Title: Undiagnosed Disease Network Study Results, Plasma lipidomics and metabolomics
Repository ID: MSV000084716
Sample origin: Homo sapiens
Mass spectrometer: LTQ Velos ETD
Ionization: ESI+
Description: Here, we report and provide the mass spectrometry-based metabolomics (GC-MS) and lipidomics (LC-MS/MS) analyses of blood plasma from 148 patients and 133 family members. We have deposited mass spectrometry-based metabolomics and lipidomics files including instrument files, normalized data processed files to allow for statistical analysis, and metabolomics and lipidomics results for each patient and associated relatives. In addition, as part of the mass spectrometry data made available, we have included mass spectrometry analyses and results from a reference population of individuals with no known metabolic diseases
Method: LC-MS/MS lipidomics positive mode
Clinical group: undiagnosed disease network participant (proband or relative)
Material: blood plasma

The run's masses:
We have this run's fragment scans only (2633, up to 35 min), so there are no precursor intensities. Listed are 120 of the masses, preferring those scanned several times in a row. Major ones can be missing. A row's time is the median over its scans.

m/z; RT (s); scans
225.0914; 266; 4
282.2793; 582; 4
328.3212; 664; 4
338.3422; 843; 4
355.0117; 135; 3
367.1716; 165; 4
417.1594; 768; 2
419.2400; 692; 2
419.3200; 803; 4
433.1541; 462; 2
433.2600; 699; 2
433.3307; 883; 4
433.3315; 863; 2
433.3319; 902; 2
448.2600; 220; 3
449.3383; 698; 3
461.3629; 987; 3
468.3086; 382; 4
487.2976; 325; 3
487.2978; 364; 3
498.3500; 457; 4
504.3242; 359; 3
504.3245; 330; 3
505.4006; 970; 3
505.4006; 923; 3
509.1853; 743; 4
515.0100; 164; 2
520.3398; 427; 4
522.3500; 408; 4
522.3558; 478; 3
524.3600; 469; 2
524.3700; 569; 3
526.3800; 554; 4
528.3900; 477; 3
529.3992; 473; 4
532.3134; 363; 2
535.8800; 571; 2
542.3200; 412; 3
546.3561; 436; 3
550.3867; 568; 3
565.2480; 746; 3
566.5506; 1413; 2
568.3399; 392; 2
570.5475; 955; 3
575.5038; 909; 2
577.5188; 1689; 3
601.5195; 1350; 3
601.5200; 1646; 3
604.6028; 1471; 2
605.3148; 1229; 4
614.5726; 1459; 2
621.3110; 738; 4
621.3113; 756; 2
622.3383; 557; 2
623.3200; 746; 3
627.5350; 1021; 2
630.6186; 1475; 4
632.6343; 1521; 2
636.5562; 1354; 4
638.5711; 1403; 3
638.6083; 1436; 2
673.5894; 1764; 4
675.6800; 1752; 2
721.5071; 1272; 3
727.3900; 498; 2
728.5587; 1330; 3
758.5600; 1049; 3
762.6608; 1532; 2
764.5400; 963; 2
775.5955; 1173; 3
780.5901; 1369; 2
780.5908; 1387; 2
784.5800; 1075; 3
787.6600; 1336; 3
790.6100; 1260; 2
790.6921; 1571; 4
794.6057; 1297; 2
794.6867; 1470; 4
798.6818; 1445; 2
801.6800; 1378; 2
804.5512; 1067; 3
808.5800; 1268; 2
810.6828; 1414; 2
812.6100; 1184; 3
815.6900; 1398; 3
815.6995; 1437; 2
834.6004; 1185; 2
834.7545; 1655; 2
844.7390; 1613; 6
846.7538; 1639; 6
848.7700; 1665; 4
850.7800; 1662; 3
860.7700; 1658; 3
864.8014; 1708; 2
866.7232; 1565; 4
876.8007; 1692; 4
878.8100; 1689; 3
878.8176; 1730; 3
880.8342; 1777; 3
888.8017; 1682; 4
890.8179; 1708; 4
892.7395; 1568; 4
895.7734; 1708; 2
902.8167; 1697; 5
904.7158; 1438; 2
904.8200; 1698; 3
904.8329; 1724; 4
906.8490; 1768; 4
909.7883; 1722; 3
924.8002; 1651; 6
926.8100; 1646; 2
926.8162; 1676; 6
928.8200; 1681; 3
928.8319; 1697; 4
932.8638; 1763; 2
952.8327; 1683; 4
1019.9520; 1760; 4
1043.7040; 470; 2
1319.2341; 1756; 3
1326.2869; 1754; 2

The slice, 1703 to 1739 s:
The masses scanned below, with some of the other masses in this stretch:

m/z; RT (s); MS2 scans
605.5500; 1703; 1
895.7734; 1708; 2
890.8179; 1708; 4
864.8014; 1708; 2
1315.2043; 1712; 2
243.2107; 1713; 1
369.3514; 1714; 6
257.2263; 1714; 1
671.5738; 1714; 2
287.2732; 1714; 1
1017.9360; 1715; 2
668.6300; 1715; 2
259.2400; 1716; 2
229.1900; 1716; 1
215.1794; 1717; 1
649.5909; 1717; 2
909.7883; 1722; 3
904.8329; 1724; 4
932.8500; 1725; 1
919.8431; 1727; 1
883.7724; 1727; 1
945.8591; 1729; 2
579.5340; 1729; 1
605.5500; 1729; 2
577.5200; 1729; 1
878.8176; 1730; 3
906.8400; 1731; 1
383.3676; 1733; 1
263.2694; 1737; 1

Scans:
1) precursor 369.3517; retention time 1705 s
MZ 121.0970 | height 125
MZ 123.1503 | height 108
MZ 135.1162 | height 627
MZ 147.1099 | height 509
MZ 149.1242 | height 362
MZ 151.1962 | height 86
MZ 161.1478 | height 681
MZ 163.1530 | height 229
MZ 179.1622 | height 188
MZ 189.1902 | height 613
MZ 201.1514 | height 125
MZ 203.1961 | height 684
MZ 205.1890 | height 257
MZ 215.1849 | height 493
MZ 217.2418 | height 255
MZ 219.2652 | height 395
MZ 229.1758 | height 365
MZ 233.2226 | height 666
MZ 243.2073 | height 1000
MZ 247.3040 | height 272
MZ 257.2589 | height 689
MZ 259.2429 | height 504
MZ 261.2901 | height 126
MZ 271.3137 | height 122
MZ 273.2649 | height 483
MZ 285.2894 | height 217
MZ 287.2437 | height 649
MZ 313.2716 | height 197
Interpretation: Best ion formula, uncertain: C27H45+. A better scan would help confirm this. Much of the strong signal is not assigned to this ion.

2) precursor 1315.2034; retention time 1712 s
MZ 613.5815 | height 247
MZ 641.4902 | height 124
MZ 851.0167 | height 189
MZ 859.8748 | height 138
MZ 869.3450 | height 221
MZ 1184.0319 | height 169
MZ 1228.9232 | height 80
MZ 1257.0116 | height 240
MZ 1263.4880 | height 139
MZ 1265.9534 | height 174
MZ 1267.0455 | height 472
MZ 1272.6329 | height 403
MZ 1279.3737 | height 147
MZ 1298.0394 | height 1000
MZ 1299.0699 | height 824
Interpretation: The ion is C90H156NO4+. Another ion of the same compound would help confirm this. Much of the strong signal is not assigned to this ion.

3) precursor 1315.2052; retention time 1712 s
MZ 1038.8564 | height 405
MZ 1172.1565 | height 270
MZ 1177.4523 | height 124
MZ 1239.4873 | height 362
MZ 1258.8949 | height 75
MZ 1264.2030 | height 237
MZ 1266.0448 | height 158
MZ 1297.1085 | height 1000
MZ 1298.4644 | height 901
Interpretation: The ion is C90H156NO4+. Another ion of the same compound would help confirm this.

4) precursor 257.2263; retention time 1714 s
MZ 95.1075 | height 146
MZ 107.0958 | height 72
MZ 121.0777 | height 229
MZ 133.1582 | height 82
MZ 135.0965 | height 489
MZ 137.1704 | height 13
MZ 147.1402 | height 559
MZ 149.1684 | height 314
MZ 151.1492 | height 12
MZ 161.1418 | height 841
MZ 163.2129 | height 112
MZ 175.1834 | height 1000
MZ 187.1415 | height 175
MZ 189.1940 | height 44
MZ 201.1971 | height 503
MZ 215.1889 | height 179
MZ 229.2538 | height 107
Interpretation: The ion is C19H29+. A better scan would help confirm this. Much of the strong signal is not assigned to this ion.

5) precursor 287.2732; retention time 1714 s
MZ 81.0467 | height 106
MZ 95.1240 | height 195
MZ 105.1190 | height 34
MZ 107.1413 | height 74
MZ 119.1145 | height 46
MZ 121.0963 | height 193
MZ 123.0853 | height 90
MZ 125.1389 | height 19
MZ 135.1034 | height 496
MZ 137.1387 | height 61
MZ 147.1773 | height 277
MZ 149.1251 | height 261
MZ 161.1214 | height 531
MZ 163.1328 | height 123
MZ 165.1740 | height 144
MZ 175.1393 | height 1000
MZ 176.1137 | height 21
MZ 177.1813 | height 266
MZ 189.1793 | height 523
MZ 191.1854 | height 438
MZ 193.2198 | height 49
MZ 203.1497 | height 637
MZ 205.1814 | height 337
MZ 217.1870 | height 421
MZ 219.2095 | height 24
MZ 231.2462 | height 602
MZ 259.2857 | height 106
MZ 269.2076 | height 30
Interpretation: The ion is C21H35+. A better scan would help confirm this. Much of the strong signal is not assigned to this ion.

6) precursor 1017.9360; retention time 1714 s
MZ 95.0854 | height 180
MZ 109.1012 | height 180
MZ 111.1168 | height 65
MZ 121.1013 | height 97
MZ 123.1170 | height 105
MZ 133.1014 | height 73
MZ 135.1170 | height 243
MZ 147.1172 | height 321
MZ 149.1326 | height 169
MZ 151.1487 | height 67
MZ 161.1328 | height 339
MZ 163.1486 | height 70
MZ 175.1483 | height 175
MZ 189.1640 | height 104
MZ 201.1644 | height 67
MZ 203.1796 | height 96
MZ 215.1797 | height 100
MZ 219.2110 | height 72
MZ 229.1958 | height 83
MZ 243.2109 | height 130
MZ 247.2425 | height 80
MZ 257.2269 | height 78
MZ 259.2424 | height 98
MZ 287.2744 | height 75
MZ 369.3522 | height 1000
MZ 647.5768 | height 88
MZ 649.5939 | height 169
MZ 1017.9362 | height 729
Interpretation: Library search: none. No confident formula. By mass alone: 163.1486 C12H19+, 161.1328 C12H17+, 151.1487 C11H19+, 149.1326 C11H17+, 147.1172 C11H15+, 135.1170 C10H15+, 133.1014 C10H13+, 123.1170 C9H15+, 121.1013 C9H13+, 111.1168 C8H15+, 109.1012 C8H13+, 95.0854 C7H11+.

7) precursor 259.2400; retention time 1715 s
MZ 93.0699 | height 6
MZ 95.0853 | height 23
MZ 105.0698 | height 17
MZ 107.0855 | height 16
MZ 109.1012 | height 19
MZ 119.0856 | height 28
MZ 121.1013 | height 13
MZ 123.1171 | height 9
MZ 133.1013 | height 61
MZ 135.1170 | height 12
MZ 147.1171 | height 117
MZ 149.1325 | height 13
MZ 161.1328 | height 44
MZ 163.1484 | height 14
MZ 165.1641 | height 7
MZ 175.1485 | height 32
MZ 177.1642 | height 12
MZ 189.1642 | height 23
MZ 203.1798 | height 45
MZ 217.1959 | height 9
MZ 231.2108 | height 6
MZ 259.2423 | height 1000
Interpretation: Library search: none. No confident formula. By mass alone: 165.1641 C12H21+, 123.1171 C9H15+, 109.1012 C8H13+, 107.0855 C8H11+, 105.0698 C8H9+, 95.0853 C7H11+.

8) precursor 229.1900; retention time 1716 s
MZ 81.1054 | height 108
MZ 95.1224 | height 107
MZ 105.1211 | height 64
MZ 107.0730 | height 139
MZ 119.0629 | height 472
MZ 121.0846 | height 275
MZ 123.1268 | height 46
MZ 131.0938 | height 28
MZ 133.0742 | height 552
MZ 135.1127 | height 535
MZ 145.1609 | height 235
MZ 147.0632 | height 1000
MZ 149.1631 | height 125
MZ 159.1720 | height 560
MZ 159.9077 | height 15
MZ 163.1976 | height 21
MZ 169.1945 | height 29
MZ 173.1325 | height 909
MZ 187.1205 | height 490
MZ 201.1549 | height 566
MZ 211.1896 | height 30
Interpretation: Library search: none. No confident formula. By mass alone: 135.1127 C5H15N2O2+.

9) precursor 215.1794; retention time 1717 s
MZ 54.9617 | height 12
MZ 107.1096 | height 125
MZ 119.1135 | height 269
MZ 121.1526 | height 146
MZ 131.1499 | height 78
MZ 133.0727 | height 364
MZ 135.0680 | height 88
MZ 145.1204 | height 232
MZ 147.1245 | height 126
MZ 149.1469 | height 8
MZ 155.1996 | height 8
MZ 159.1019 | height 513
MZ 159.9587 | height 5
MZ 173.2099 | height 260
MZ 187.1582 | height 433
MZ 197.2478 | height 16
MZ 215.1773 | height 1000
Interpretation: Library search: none. No confident formula.

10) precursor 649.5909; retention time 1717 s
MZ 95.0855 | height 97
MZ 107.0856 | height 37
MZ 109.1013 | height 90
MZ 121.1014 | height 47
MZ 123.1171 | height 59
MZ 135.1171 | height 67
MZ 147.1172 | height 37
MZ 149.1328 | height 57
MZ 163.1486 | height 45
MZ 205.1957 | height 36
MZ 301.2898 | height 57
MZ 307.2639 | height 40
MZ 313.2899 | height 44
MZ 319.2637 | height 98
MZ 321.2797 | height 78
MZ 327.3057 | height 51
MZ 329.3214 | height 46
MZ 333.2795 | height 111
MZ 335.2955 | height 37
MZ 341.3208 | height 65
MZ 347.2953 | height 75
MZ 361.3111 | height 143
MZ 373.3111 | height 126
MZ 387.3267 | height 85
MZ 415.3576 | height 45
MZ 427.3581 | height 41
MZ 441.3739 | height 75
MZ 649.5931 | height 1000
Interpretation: A weak lead: CE 18:2, C45H76O2, [M+H]+. Confidence 0.51.
Peak assignments:
649.5931 precursor
441.3739 C30H49O2+
427.3581 C29H47O2+
415.3576 C28H47O2+
387.3267 C26H43O2+
373.3111 C25H41O2+
361.3111 C24H41O2+
347.2953 C23H39O2+
341.3208 C25H41+
335.2955 C22H39O2+
333.2795 C22H37O2+
329.3214 C24H41+
327.3057 C24H39+
321.2797 C21H37O2+
319.2637 C21H35O2+
313.2899 C23H37+
307.2639 C20H35O2+
301.2898 C22H37+
205.1957 C15H25+
163.1486 C12H19+
149.1328 C11H17+
147.1172 C11H15+
135.1171 C10H15+
123.1171 C9H15+
121.1014 C9H13+
109.1013 C8H13+
107.0856 C8H11+
95.0855 C7H11+

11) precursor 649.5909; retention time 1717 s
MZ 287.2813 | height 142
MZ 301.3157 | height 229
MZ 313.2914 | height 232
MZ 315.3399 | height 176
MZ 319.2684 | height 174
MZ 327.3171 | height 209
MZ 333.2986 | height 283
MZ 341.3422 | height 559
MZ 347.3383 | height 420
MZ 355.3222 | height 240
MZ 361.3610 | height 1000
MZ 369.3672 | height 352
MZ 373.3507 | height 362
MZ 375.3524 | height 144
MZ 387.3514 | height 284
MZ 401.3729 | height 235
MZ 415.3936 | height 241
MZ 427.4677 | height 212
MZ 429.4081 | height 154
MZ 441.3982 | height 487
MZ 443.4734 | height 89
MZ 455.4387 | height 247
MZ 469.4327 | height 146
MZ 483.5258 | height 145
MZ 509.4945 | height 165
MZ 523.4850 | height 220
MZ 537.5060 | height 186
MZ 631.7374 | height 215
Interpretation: Best ion formula, uncertain: C45H77O2+. A better scan would help confirm this. Much of the strong signal is not assigned to this ion.

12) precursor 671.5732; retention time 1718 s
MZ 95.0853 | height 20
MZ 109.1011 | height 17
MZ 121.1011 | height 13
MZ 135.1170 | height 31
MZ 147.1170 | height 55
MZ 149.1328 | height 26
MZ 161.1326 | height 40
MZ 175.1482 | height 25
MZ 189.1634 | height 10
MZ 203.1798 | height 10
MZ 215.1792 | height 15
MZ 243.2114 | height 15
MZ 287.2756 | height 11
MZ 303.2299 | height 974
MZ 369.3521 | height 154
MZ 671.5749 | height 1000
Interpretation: Elutes with scan 10, and the two masses fit one molecule, C45H76O2, as [M+H]+ there and [M+Na]+ here. A weak lead: CE 18:2, C45H76O2, [M+Na]+. Confidence 0.58.
Peak assignments:
671.5749 precursor
369.3521 C27H45+
303.2299 C18H32NaO2+
161.1326 C12H17+
147.1170 C11H15+

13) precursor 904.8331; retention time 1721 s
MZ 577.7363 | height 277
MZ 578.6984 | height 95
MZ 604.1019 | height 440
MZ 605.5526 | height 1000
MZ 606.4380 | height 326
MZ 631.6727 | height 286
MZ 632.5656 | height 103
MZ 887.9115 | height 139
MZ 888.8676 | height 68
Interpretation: C57H110NO6+; most likely C57H106O6 as [M+NH4]+. No structure assigned.

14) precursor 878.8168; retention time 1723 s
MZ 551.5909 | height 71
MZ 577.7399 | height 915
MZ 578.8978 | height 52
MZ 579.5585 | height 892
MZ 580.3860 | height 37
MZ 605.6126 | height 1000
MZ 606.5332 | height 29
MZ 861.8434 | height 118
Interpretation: Best ion formula, uncertain: C55H108NO6+. A better scan would help confirm this. Confidence 0.82.

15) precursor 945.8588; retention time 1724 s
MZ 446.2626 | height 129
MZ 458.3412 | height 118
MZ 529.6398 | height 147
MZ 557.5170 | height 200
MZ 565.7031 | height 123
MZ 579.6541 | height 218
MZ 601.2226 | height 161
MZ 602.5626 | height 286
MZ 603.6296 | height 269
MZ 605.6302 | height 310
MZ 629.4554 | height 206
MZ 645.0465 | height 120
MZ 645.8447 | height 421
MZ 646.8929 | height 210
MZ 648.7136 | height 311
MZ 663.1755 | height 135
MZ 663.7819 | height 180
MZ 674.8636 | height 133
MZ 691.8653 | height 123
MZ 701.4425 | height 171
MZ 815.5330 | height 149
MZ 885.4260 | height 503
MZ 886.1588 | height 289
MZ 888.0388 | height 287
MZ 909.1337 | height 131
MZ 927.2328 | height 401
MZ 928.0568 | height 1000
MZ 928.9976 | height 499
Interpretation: Best ion formula, uncertain: C59H113N2O6+. Another ion of the same compound would help confirm this.

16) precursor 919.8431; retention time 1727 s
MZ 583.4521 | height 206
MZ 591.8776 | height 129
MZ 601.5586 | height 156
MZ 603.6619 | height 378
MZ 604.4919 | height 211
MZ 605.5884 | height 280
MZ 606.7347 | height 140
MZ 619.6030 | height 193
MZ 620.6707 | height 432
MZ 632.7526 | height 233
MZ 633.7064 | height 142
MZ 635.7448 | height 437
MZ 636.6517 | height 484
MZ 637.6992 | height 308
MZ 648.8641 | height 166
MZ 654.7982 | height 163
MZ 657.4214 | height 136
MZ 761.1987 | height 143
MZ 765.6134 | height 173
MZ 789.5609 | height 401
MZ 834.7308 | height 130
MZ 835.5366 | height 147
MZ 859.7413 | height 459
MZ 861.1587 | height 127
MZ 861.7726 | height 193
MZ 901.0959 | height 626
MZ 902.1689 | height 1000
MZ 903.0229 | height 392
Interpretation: Best ion formula, uncertain: C57H111N2O6+. Another ion of the same compound would help confirm this.

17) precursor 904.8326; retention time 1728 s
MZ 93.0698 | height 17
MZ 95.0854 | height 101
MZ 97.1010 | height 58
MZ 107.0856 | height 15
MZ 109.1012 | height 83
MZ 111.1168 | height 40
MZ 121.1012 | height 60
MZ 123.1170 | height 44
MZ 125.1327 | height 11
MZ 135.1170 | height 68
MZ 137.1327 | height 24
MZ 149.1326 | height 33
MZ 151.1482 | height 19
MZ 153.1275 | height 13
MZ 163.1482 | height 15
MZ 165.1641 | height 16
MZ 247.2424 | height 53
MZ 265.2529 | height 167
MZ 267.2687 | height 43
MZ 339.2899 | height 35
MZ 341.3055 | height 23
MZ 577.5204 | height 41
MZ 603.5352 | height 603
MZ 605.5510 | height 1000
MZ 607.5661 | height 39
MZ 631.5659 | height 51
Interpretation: [M+NH4]+ of TG 54:2, C57H106O6 (rule-based lipid annotation).
Peak assignments:
631.5659 C41H75O4+
605.5510 C39H73O4+
603.5352 C39H71O4+
577.5204 C37H69O4+
267.2687 C18H35O+
265.2529 C18H33O+
247.2424 C18H31+
135.1170 C10H15+
123.1170 C9H15+
121.1012 C9H13+
109.1012 C8H13+
97.1010 C7H13+
95.0854 C7H11+

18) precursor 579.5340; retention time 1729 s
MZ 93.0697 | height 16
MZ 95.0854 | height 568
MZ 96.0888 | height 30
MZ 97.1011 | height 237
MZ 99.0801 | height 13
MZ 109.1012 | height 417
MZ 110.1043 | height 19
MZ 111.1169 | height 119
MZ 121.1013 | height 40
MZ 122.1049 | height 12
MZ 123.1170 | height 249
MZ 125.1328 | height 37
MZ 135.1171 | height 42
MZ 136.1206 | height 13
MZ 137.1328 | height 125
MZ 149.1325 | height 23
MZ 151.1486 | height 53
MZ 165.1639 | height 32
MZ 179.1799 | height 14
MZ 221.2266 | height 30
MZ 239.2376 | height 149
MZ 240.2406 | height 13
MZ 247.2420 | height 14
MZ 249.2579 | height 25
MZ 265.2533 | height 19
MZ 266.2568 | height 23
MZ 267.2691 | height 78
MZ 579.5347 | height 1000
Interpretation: Best ion formula, uncertain: C37H71O4+.
Peak assignments:
579.5347 precursor
267.2691 C18H35O+
249.2579 C18H33+
239.2376 C16H31O+
221.2266 C16H29+
165.1639 C12H21+
151.1486 C11H19+
149.1325 C11H17+
137.1328 C10H17+
135.1171 C10H15+
125.1328 C9H17+
123.1170 C9H15+
121.1013 C9H13+
111.1169 C8H15+
109.1012 C8H13+
97.1011 C7H13+
95.0854 C7H11+

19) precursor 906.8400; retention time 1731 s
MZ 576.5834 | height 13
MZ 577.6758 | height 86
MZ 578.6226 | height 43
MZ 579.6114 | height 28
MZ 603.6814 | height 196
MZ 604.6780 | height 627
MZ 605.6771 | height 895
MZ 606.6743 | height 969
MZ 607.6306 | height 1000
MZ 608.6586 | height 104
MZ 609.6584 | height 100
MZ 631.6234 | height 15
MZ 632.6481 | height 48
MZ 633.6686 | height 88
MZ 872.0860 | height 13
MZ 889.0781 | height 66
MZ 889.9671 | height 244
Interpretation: Best ion formula, uncertain: C57H110NO6+. The selected precursor is its M+2 isotope peak.

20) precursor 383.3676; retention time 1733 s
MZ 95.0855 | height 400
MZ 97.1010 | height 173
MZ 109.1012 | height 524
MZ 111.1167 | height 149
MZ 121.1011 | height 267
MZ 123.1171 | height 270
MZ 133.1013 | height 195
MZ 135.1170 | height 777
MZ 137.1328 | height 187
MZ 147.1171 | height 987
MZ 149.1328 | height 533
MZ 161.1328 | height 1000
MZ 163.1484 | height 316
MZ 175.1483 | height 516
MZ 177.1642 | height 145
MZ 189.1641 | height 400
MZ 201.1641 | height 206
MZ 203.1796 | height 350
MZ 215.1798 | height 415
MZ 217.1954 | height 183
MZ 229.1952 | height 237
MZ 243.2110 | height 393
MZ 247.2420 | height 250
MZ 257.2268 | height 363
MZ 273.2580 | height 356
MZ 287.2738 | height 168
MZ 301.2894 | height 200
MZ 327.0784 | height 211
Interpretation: The ion is C28H47+. Confidence 1.00. Class: Steroids and steroid derivatives.
Peak assignments:
301.2894 C22H37+
287.2738 C21H35+
273.2580 C20H33+
257.2268 C19H29+
247.2420 C18H31+
243.2110 C18H27+
229.1952 C17H25+
217.1954 C16H25+
215.1798 C16H23+
203.1796 C15H23+
201.1641 C15H21+
189.1641 C14H21+
177.1642 C13H21+
175.1483 C13H19+
163.1484 C12H19+
161.1328 C12H17+
149.1328 C11H17+
147.1171 C11H15+
137.1328 C10H17+
135.1170 C10H15+
133.1013 C10H13+
123.1171 C9H15+
121.1011 C9H13+
111.1167 C8H15+
109.1012 C8H13+
97.1010 C7H13+
95.0855 C7H11+

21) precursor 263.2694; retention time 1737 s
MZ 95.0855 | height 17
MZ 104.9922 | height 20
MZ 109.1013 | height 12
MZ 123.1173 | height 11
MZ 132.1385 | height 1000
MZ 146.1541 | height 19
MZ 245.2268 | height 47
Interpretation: Best ion formula, uncertain: C14H35N2O2+. Confidence 0.74.
Peak assignments:
132.1385 C7H18NO+

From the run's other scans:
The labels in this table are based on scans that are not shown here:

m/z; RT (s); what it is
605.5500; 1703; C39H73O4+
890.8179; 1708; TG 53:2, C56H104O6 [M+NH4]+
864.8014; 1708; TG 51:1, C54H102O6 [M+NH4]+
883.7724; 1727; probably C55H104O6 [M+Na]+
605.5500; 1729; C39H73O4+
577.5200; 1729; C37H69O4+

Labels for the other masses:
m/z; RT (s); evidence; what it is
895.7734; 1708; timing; probably [M+Na]+ of the molecule that gives 890.8179 (TG 53:2)
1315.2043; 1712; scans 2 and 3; probably C90H156NO4+ (the spectrum may be mixed)
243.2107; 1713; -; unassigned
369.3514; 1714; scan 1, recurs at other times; tentatively C27H45+ (the spectrum may be mixed) (perhaps background, or a peak's tail)
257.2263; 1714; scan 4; probably C19H29+ (the spectrum may be mixed)
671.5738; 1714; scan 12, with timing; probably [M+Na]+ of the molecule that gives 649.5909 (tentatively CE 18:2)
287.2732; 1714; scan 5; probably C21H35+ (the spectrum may be mixed)
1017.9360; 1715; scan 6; unassigned
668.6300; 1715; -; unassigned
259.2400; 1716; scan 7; unassigned
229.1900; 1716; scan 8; unassigned
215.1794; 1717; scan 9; unassigned
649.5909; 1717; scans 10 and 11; tentatively CE 18:2, C45H76O2 [M+H]+
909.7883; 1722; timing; probably [M+Na]+ of the molecule that gives 904.8329 (TG 54:2)
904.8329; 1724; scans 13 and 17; TG 54:2, C57H106O6 [M+NH4]+
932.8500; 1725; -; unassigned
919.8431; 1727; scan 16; tentatively C57H111N2O6+
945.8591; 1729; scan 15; tentatively C59H113N2O6+
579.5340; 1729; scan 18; tentatively C37H71O4+
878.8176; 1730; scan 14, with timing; probably [M+NH4]+ of the molecule that gives 883.7724 (C55H104O6)
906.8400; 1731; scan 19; perhaps an isotope peak of C57H110NO6+
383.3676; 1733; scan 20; C28H47+
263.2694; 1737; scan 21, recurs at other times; tentatively C14H35N2O2+ (perhaps background, or a peak's tail)

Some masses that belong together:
- At 1708 s, 2 masses probably come from one molecule, TG 53:2 (C56H104O6): 890.8179 [M+NH4]+ and 895.7734 [M+Na]+.
- At 1717 s, 2 masses probably come from one molecule, tentatively CE 18:2 (C45H76O2): 649.5909 [M+H]+ and 671.5738 [M+Na]+.
- At 1724 s, 2 masses probably come from one molecule, TG 54:2 (C57H106O6): 904.8329 [M+NH4]+ and 909.7883 [M+Na]+.
- At 1727 s, 2 masses probably come from one molecule, C55H104O6: 883.7724 [M+Na]+ and 878.8176 [M+NH4]+.